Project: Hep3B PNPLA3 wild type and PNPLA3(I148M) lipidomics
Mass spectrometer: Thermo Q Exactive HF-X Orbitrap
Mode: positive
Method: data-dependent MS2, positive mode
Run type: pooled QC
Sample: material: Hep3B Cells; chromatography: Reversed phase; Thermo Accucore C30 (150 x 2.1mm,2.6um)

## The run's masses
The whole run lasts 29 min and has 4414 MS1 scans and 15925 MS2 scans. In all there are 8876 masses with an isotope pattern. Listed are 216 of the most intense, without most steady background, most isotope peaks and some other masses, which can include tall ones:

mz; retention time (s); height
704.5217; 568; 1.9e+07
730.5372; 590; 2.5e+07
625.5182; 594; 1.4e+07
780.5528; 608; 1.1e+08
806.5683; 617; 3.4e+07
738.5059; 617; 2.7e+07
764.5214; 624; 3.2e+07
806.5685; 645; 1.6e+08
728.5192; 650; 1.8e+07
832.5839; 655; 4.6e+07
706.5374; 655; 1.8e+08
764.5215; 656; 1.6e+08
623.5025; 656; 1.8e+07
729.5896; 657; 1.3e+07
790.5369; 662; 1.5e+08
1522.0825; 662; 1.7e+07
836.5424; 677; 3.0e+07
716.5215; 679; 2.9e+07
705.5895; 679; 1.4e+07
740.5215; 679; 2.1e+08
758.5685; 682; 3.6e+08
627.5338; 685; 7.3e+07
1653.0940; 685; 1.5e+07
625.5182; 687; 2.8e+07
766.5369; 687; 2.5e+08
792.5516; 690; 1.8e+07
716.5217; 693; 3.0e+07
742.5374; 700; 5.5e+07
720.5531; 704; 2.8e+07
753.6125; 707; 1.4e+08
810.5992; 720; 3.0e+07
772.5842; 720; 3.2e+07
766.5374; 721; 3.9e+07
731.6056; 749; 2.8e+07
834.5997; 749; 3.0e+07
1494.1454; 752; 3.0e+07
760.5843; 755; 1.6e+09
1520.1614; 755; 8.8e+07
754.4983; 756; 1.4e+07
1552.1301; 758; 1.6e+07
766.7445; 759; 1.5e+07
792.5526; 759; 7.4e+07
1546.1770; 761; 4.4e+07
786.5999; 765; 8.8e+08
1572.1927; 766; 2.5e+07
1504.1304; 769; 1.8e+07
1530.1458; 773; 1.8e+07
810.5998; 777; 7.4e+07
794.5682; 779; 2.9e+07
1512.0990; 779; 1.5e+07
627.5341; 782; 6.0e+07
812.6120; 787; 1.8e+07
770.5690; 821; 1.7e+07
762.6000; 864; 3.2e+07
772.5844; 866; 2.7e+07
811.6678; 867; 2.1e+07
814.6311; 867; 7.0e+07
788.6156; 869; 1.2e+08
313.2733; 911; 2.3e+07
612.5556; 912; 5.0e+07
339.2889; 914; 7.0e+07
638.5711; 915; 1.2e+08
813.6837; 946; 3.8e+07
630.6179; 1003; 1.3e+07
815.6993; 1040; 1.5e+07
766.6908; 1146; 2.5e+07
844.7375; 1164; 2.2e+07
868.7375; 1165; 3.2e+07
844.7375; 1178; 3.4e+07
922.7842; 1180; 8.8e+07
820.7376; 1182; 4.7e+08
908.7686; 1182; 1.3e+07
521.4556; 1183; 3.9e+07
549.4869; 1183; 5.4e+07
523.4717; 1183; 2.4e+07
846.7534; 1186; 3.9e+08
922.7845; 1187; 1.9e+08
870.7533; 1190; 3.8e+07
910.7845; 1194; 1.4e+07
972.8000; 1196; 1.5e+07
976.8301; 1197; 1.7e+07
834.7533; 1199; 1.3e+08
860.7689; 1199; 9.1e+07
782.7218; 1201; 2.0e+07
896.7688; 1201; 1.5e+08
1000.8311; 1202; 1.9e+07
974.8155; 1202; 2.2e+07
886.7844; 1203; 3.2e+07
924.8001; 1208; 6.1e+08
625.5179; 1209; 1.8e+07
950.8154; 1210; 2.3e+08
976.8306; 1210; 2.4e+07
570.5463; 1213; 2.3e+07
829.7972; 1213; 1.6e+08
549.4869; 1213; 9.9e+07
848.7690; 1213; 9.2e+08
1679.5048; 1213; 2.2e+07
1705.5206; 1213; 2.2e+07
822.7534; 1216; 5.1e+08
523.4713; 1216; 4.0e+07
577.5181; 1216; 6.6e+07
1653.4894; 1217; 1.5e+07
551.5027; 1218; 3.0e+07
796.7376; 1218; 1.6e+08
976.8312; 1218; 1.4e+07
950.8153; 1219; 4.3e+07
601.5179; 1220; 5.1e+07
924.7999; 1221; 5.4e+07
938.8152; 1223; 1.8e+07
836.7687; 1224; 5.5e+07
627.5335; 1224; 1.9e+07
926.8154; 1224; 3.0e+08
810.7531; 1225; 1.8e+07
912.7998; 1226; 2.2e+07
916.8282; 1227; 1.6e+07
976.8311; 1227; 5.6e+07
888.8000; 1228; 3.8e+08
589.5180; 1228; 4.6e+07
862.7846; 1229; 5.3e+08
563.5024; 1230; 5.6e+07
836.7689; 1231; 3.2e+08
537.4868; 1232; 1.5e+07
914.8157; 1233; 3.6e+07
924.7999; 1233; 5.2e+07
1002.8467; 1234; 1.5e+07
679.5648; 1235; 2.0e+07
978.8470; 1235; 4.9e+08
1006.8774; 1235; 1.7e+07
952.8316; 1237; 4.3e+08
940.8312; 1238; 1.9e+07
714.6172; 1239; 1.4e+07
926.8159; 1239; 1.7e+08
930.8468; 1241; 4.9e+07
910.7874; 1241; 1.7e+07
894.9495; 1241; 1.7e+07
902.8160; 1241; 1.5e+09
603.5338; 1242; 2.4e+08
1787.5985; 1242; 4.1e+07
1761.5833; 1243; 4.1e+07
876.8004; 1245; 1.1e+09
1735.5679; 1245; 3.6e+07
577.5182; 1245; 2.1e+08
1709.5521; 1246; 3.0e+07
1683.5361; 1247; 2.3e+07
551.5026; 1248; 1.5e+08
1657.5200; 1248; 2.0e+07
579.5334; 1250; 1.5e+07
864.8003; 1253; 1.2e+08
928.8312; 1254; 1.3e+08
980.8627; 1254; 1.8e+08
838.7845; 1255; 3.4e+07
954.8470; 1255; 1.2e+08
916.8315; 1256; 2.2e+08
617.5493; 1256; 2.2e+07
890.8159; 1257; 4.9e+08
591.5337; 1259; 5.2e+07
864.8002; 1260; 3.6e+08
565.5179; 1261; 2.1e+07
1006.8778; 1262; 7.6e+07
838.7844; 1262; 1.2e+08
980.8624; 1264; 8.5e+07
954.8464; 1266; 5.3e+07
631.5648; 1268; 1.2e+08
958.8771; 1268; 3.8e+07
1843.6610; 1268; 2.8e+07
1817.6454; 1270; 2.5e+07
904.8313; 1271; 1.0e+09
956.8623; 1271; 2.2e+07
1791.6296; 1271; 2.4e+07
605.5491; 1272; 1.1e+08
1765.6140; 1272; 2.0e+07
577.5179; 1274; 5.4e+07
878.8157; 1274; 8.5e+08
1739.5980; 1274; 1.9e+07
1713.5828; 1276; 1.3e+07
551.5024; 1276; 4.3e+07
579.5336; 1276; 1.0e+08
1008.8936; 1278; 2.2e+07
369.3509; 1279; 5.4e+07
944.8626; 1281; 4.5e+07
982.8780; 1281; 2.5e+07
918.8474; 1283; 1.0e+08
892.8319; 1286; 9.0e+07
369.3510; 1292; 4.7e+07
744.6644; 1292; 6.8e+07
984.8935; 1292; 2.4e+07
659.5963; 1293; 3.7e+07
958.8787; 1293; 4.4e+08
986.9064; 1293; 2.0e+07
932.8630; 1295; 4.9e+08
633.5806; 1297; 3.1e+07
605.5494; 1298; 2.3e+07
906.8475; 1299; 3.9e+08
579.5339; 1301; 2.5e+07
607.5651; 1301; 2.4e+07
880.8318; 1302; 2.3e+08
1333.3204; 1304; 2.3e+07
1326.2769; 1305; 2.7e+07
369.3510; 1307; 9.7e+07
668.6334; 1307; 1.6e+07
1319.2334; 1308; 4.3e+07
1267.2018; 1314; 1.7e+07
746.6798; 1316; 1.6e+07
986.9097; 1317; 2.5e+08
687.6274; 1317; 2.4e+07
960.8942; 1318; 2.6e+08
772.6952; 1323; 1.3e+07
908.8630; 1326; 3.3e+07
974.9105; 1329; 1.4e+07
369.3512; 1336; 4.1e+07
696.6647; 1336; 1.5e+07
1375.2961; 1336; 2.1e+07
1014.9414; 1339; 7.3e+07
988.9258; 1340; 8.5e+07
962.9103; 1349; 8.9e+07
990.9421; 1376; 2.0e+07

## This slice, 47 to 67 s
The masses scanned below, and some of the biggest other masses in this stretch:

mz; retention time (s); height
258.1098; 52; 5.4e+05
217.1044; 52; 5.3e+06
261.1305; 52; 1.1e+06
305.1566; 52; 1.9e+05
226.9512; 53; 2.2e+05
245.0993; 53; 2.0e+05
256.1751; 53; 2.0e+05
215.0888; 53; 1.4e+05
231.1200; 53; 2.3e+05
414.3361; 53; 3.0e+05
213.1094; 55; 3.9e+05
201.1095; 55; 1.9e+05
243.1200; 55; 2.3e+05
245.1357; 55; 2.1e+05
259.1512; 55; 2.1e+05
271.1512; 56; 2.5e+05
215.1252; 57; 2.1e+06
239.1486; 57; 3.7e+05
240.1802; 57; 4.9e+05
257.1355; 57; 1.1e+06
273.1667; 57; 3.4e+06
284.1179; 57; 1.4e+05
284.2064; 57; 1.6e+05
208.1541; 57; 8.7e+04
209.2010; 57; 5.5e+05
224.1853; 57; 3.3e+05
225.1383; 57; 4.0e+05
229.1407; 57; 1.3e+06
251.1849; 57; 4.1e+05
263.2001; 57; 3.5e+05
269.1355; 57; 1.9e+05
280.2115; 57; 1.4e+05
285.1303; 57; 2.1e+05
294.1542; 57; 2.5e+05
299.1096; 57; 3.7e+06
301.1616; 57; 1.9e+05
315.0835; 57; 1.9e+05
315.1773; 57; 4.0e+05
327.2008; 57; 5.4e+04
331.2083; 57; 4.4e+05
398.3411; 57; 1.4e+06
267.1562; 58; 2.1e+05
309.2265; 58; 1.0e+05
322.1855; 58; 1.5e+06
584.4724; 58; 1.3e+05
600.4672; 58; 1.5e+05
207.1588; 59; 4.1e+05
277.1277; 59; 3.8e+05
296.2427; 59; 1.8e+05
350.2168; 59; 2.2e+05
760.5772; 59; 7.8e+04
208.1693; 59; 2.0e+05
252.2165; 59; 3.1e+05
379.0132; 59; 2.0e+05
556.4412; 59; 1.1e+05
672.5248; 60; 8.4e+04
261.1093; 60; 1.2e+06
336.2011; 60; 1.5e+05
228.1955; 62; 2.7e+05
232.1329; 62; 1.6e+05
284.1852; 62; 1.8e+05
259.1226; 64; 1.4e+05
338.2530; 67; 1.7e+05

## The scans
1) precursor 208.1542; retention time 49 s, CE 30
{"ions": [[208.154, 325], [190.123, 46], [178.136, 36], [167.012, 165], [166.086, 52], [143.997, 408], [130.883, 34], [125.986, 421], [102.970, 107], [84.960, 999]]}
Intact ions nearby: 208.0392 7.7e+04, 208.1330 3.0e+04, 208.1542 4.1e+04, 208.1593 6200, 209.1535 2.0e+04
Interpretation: Tentative composition C9H22NO4+. The call may need more than this one scan. Much of the strong signal is not assigned to this ion. The spectrum may be mixed.

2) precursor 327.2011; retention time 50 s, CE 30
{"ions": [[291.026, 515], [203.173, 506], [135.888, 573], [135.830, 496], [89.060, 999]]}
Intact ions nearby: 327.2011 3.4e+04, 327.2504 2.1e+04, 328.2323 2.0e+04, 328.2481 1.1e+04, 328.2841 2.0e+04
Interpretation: [M+H]+ of C14H30O8; best candidate, uncertain: heptaethylene glycol, OCCOCCOCCOCCOCCOCCOCCO. Much of the strong signal is not assigned to this ion. The spectrum may be mixed.

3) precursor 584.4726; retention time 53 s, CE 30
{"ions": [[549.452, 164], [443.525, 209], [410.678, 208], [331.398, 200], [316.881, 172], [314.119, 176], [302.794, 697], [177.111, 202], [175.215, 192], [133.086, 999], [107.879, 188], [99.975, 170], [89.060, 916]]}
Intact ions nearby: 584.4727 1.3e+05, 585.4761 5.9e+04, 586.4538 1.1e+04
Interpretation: C30H66NO9+; most likely C30H62O9 as [M+NH4]+. No structure assigned.

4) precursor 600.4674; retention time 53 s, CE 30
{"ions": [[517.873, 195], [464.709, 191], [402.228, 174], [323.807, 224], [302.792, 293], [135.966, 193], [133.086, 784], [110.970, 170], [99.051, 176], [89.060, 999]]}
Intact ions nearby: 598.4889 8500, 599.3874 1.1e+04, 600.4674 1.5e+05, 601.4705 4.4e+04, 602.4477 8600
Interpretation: Tentatively Polidocanol, CCCCCCCCCCCCOCCOCCOCCOCCOCCOCCOCCOCCOCCO or a related isomer (C30H62O10, [M+NH4]+). Confidence 0.56.
Fragment ions: m/z 133.086 C6H13O3+; m/z 89.060 C4H9O2+

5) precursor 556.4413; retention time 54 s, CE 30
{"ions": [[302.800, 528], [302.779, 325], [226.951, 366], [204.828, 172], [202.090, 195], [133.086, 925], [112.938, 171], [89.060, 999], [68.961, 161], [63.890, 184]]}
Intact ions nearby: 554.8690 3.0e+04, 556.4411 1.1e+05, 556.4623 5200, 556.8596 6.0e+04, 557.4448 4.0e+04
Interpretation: Tentatively Octaethylene glycol monododecyl ether, CCCCCCCCCCCCOCCOCCOCCOCCOCCOCCOCCOCCO or a related isomer (C28H58O9, [M+NH4]+). Much of the strong signal is not assigned to this ion.

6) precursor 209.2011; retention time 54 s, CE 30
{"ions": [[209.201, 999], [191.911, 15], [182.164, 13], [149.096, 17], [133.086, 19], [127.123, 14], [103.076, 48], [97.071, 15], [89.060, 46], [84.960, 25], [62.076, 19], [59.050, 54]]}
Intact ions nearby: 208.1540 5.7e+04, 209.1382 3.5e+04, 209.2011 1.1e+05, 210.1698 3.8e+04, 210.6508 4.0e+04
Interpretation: Unassigned.

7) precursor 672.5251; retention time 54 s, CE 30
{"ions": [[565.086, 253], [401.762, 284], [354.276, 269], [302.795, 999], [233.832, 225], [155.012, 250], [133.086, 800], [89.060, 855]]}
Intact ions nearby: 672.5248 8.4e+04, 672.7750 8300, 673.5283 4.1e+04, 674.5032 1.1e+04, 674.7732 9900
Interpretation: Not annotated.

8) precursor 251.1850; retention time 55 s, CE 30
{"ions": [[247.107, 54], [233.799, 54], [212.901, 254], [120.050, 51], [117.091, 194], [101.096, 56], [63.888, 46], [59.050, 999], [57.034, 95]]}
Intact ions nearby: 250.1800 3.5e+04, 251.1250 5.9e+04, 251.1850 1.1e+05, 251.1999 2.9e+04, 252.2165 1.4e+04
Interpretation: [M+H]+ of C12H26O5; best candidate, uncertain: Tetrapropylene glycol, CC(O)COC(C)COC(C)COC(C)CO. Confidence 0.50.
Candidates for C12H26O5 [M+H]+, with the chance of each: Tetrapropylene glycol, CC(O)COC(C)COC(C)COC(C)CO (50%); CC(O)COCC(C)OC(C)COCC(C)O (7%); 1-[2-[2-(2-hydroxypropoxy)propoxy]propoxy]propan-2-ol, CC(O)COCC(C)OCC(C)OCC(C)O (6%); 3-[3-[3-(3-hydroxypropoxy)propoxy]propoxy]propan-1-ol, OCCCOCCCOCCCOCCCO (4%); none of these (33%)
Fragment ions: m/z 117.091 C6H13O2+; m/z 101.096 C6H13O+; m/z 59.050 C3H7O+; m/z 57.034 C3H5O+

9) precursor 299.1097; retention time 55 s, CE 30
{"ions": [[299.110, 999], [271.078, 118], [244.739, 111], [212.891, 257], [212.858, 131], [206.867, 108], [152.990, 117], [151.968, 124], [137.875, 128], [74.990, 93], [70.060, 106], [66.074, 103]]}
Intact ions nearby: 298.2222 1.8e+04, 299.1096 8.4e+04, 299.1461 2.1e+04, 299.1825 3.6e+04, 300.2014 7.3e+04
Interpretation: Composition C12H20NaO7+; not identified further. This ion alone may not settle the call.

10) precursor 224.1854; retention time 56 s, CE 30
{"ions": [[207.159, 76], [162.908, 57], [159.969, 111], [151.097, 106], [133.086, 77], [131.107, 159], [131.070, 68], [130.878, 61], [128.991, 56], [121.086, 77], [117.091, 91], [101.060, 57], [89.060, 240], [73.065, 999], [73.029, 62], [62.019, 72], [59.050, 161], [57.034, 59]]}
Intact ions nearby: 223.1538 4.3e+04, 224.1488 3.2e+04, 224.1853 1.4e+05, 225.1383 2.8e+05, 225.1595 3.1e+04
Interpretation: Tentative composition C10H26NO4+. Confidence 0.55.
Fragment ions: m/z 207.159 C10H23O4+ (loss of NH3); m/z 151.097 C6H15O4+ (loss of C4H11N); m/z 131.107 C7H15O2+; m/z 121.086 C5H13O3+; m/z 117.091 C6H13O2+; m/z 101.060 C5H9O2+; m/z 89.060 C4H9O2+; m/z 73.065 C4H9O+; m/z 73.029 C3H5O2+; m/z 59.050 C3H7O+; m/z 57.034 C3H5O+

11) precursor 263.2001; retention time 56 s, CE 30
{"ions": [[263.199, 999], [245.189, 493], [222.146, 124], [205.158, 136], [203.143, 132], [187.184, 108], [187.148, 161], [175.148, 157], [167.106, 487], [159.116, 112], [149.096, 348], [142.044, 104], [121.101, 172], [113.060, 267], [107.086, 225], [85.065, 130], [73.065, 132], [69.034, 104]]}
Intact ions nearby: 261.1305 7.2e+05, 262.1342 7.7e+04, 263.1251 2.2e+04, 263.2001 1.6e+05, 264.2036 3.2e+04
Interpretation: No confident match or formula.

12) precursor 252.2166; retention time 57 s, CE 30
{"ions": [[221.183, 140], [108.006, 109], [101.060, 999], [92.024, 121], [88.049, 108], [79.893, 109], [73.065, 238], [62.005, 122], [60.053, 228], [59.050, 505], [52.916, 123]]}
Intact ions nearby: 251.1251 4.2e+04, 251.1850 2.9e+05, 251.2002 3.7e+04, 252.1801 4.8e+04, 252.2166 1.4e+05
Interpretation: Tentative composition C12H30NO4+. The call may need more than this one scan. Confidence 0.78.
Fragment ions: m/z 101.060 C5H9O2+; m/z 73.065 C4H9O+; m/z 59.050 C3H7O+

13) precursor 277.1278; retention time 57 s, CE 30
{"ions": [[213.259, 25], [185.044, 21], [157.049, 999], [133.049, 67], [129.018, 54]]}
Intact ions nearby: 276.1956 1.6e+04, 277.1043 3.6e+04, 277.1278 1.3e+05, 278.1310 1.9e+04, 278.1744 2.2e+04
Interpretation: Appears at about the same time as scan 9, and together they fit one molecule, C12H20O7, as [M+Na]+ there and [M+H]+ here. Level 2: Triethyl citrate | C12H20O7 | [M+H]+ | CCOC(=O)CC(O)(CC(=O)OCC)C(=O)OCC Isomers are not excluded.
Fragment ions: m/z 157.049 C7H9O4+; m/z 133.049 C5H9O4+; m/z 129.018 C5H5O4+

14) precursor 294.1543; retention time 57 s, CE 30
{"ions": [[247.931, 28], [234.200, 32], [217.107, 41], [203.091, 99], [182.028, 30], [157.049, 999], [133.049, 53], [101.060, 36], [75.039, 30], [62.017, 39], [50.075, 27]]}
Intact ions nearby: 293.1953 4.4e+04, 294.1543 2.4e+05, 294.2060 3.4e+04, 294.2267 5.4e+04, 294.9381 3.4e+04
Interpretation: Comes out with scan 13, and the two masses fit one molecule, C12H20O7, as [M+H]+ there and [M+NH4]+ here. [M+NH4]+ of C12H20O7, probably Triethyl citrate, CCOC(=O)CC(O)(CC(=O)OCC)C(=O)OCC. Confidence 0.85.
Candidates for C12H20O7 [M+NH4]+, with the chance of each: Triethyl citrate, CCOC(=O)CC(O)(CC(=O)OCC)C(=O)OCC (85%); none of these (15%)
Fragment ions: m/z 217.107 C10H17O5+ (loss of C2H7NO2); m/z 203.091 C9H15O5+ (loss of C3H9NO2); m/z 157.049 C7H9O4+; m/z 133.049 C5H9O4+

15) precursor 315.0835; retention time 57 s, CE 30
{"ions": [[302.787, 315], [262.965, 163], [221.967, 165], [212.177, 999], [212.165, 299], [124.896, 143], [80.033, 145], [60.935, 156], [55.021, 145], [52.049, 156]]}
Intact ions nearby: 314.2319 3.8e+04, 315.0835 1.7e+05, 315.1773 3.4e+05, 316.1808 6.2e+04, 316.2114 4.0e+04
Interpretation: Elutes with scan 13, and together they fit one molecule, C12H20O7, as [M+H]+ there and [M+K]+ here. The ion is then C12H20KO7+.

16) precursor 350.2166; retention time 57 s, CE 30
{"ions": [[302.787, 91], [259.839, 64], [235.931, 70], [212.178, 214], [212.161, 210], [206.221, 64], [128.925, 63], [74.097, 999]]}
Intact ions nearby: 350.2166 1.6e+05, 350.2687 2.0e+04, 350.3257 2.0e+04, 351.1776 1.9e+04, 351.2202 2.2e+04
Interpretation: Candidate ion formulas, none certain: C16H32NO7+, score 0.65.

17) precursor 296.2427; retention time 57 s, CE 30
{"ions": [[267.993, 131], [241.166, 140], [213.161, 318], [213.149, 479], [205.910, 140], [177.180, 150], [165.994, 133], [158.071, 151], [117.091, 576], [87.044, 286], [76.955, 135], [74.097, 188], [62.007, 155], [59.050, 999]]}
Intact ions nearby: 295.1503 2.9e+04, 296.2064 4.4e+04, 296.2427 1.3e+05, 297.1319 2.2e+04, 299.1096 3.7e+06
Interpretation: Unassigned.

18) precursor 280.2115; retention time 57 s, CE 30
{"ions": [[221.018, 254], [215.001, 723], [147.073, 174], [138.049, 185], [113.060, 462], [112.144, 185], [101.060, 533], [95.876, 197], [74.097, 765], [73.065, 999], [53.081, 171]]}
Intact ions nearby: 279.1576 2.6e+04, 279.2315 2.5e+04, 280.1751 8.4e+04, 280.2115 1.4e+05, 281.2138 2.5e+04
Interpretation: Not annotated.

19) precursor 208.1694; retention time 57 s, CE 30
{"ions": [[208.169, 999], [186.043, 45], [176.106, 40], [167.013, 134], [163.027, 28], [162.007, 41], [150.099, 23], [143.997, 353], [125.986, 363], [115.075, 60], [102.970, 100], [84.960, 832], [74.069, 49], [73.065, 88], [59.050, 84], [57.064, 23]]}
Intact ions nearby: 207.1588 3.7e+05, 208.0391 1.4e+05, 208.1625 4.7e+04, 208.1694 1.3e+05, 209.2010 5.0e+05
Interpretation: No annotation. The spectrum may be mixed.

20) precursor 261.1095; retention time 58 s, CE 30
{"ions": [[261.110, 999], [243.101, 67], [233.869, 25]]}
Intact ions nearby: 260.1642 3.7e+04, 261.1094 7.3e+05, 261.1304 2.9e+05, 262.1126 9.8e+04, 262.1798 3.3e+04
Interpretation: Composition C10H22KO5+; not identified further. This ion alone may not settle the call.

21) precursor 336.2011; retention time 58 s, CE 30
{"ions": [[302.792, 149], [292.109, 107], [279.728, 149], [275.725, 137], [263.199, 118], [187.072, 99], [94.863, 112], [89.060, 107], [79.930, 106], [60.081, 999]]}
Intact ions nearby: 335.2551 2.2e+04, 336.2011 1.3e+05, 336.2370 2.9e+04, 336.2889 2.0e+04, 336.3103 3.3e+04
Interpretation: Candidate ion formulas, none certain: C15H30NO7+, score 0.33.

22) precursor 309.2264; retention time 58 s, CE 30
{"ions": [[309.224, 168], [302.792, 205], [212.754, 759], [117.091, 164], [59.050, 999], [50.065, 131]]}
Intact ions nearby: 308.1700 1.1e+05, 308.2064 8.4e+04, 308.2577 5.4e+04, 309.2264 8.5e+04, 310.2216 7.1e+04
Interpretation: [M+H]+ of C15H32O6; best candidate, uncertain: PPG (5), CC(O)COC(C)COC(C)COC(C)COC(C)CO. Confidence 0.65. The spectrum may be mixed.
Candidates for C15H32O6 [M+H]+, with the chance of each: PPG (5), CC(O)COC(C)COC(C)COC(C)COC(C)CO (65%); none of these (35%)
Fragment ions: m/z 117.091 C6H13O2+; m/z 59.050 C3H7O+

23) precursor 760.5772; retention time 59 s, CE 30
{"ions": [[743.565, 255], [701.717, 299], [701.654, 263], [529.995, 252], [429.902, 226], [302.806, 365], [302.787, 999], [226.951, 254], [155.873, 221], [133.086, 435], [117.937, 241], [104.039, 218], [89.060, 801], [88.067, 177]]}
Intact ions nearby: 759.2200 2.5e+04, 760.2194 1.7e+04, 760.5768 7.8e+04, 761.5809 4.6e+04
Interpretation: No confident match or formula.

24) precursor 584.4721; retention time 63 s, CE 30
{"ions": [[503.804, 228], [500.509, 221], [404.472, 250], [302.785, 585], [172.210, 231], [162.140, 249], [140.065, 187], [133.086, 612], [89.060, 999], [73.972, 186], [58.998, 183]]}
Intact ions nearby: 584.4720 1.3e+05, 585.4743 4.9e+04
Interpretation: Tentative composition C30H66NO9+. Much of the strong signal is not assigned to this ion.

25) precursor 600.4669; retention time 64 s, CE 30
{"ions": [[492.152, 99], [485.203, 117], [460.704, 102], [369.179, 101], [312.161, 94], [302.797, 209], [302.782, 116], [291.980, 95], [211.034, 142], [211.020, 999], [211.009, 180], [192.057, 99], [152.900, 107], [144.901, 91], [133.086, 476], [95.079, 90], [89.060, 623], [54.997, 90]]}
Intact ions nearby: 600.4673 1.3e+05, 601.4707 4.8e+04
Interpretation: Composition C30H66NO10+; not identified further.

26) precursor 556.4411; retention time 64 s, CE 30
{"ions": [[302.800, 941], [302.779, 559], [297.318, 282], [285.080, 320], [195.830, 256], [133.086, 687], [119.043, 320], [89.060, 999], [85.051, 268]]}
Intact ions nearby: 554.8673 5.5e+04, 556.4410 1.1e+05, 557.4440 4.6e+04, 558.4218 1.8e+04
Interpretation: Tentatively Octaethylene glycol monododecyl ether, CCCCCCCCCCCCOCCOCCOCCOCCOCCOCCOCCOCCO or a related isomer (C28H58O9, [M+NH4]+). Much of the strong signal is not assigned to this ion.

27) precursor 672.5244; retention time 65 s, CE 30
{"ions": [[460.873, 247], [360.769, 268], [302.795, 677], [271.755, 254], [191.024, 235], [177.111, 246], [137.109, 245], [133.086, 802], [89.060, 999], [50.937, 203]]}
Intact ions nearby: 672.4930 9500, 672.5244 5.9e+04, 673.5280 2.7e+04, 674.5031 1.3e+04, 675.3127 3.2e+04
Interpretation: Tentative composition C34H74NO11+. Much of the strong signal is not assigned to this ion.

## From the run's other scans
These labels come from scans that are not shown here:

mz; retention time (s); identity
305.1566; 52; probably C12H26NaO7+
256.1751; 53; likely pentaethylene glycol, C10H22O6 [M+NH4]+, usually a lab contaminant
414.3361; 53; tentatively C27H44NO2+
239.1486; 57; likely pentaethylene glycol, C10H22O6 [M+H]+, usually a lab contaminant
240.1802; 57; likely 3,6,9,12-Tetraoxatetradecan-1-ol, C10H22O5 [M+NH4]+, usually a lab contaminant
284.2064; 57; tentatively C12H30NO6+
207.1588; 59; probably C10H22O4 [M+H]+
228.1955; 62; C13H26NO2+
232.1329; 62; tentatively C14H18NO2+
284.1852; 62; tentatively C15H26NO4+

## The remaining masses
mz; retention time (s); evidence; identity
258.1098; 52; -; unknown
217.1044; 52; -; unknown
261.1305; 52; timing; probably [M+Na]+ of the molecule that gives 256.1751 (likely pentaethylene glycol), usually a lab contaminant
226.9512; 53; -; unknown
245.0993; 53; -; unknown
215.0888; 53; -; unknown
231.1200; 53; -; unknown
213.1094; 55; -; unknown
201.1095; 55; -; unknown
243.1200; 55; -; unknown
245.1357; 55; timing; probably [M+Na]+ of the molecule that gives 240.1802 (likely 3,6,9,12-Tetraoxatetradecan-1-ol), usually a lab contaminant
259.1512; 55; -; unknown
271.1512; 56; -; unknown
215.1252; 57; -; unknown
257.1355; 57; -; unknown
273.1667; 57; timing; probably [M+Na]+ of the molecule that gives 251.1849 (tentatively Tetrapropylene glycol), usually a lab contaminant
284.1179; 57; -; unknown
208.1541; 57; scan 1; tentatively C9H22NO4+ (the spectrum may be mixed)
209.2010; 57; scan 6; unknown
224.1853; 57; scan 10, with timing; probably [M+NH4]+ of the molecule that gives 207.1588 (C10H22O4)
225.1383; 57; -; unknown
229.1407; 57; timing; probably [M+Na]+ of the molecule that gives 207.1588 (C10H22O4)
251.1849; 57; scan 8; tentatively Tetrapropylene glycol, C12H26O5 [M+H]+, usually a lab contaminant
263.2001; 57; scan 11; unknown
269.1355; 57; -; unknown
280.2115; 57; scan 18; unknown
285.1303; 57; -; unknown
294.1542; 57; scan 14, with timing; probably [M+NH4]+ of the molecule that gives 277.1277 (putatively Triethyl citrate), usually a lab contaminant
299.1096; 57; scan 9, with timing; probably [M+Na]+ of the molecule that gives 277.1277 (putatively Triethyl citrate), usually a lab contaminant
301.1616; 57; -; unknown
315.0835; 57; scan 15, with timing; probably [M+K]+ of the molecule that gives 277.1277 (putatively Triethyl citrate), usually a lab contaminant
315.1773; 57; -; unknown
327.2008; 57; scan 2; tentatively heptaethylene glycol, C14H30O8 [M+H]+ (the spectrum may be mixed), usually a lab contaminant
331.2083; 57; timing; probably [M+Na]+ of the molecule that gives 309.2265 (tentatively PPG (5)), usually a lab contaminant
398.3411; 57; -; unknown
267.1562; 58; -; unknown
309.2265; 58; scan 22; tentatively PPG (5), C15H32O6 [M+H]+ (the spectrum may be mixed), usually a lab contaminant
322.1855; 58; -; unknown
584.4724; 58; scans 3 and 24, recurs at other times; probably C30H62O9 [M+NH4]+ (perhaps background, or a peak's tail)
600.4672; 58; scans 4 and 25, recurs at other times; tentatively Polidocanol or an isomer, C30H62O10 [M+NH4]+, usually a lab contaminant (perhaps background, or a peak's tail)
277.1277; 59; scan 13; putatively Triethyl citrate, C12H20O7 [M+H]+, usually a lab contaminant
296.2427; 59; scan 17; unknown
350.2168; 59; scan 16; unknown
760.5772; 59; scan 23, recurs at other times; unknown (perhaps background, or a peak's tail)
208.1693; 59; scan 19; unknown
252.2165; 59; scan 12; tentatively C12H30NO4+
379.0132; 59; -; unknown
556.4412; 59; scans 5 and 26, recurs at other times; tentatively Octaethylene glycol monododecyl ether or an isomer, C28H58O9 [M+NH4]+ (the spectrum may be mixed), usually a lab contaminant (perhaps background, or a peak's tail)
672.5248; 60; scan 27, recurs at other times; tentatively C34H74NO11+ (the spectrum may be mixed) (perhaps background, or a peak's tail)
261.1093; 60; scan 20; probably C10H22KO5+
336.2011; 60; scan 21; unknown
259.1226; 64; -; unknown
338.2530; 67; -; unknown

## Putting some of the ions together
- At 53 s, 2 masses probably come from one molecule, likely pentaethylene glycol (C10H22O6), usually a lab contaminant: 256.1751 [M+NH4]+ and 261.1305 [M+Na]+.
- At 57 s, 2 masses probably come from one molecule, likely 3,6,9,12-Tetraoxatetradecan-1-ol (C10H22O5), usually a lab contaminant: 240.1802 [M+NH4]+ and 245.1357 [M+Na]+.
- At 57 s, 2 masses probably come from one molecule, tentatively Tetrapropylene glycol (C12H26O5), usually a lab contaminant: 251.1849 [M+H]+ and 273.1667 [M+Na]+.
- At 58 s, 2 masses probably come from one molecule, tentatively PPG (5) (C15H32O6), usually a lab contaminant: 309.2265 [M+H]+ and 331.2083 [M+Na]+.
- At 59 s, 4 masses probably come from one molecule, putatively Triethyl citrate (C12H20O7), usually a lab contaminant: 277.1277 [M+H]+, 299.1096 [M+Na]+, 294.1542 [M+NH4]+ and 315.0835 [M+K]+.
- At 59 s, 3 masses probably come from one molecule, C10H22O4: 207.1588 [M+H]+, 229.1407 [M+Na]+ and 224.1853 [M+NH4]+.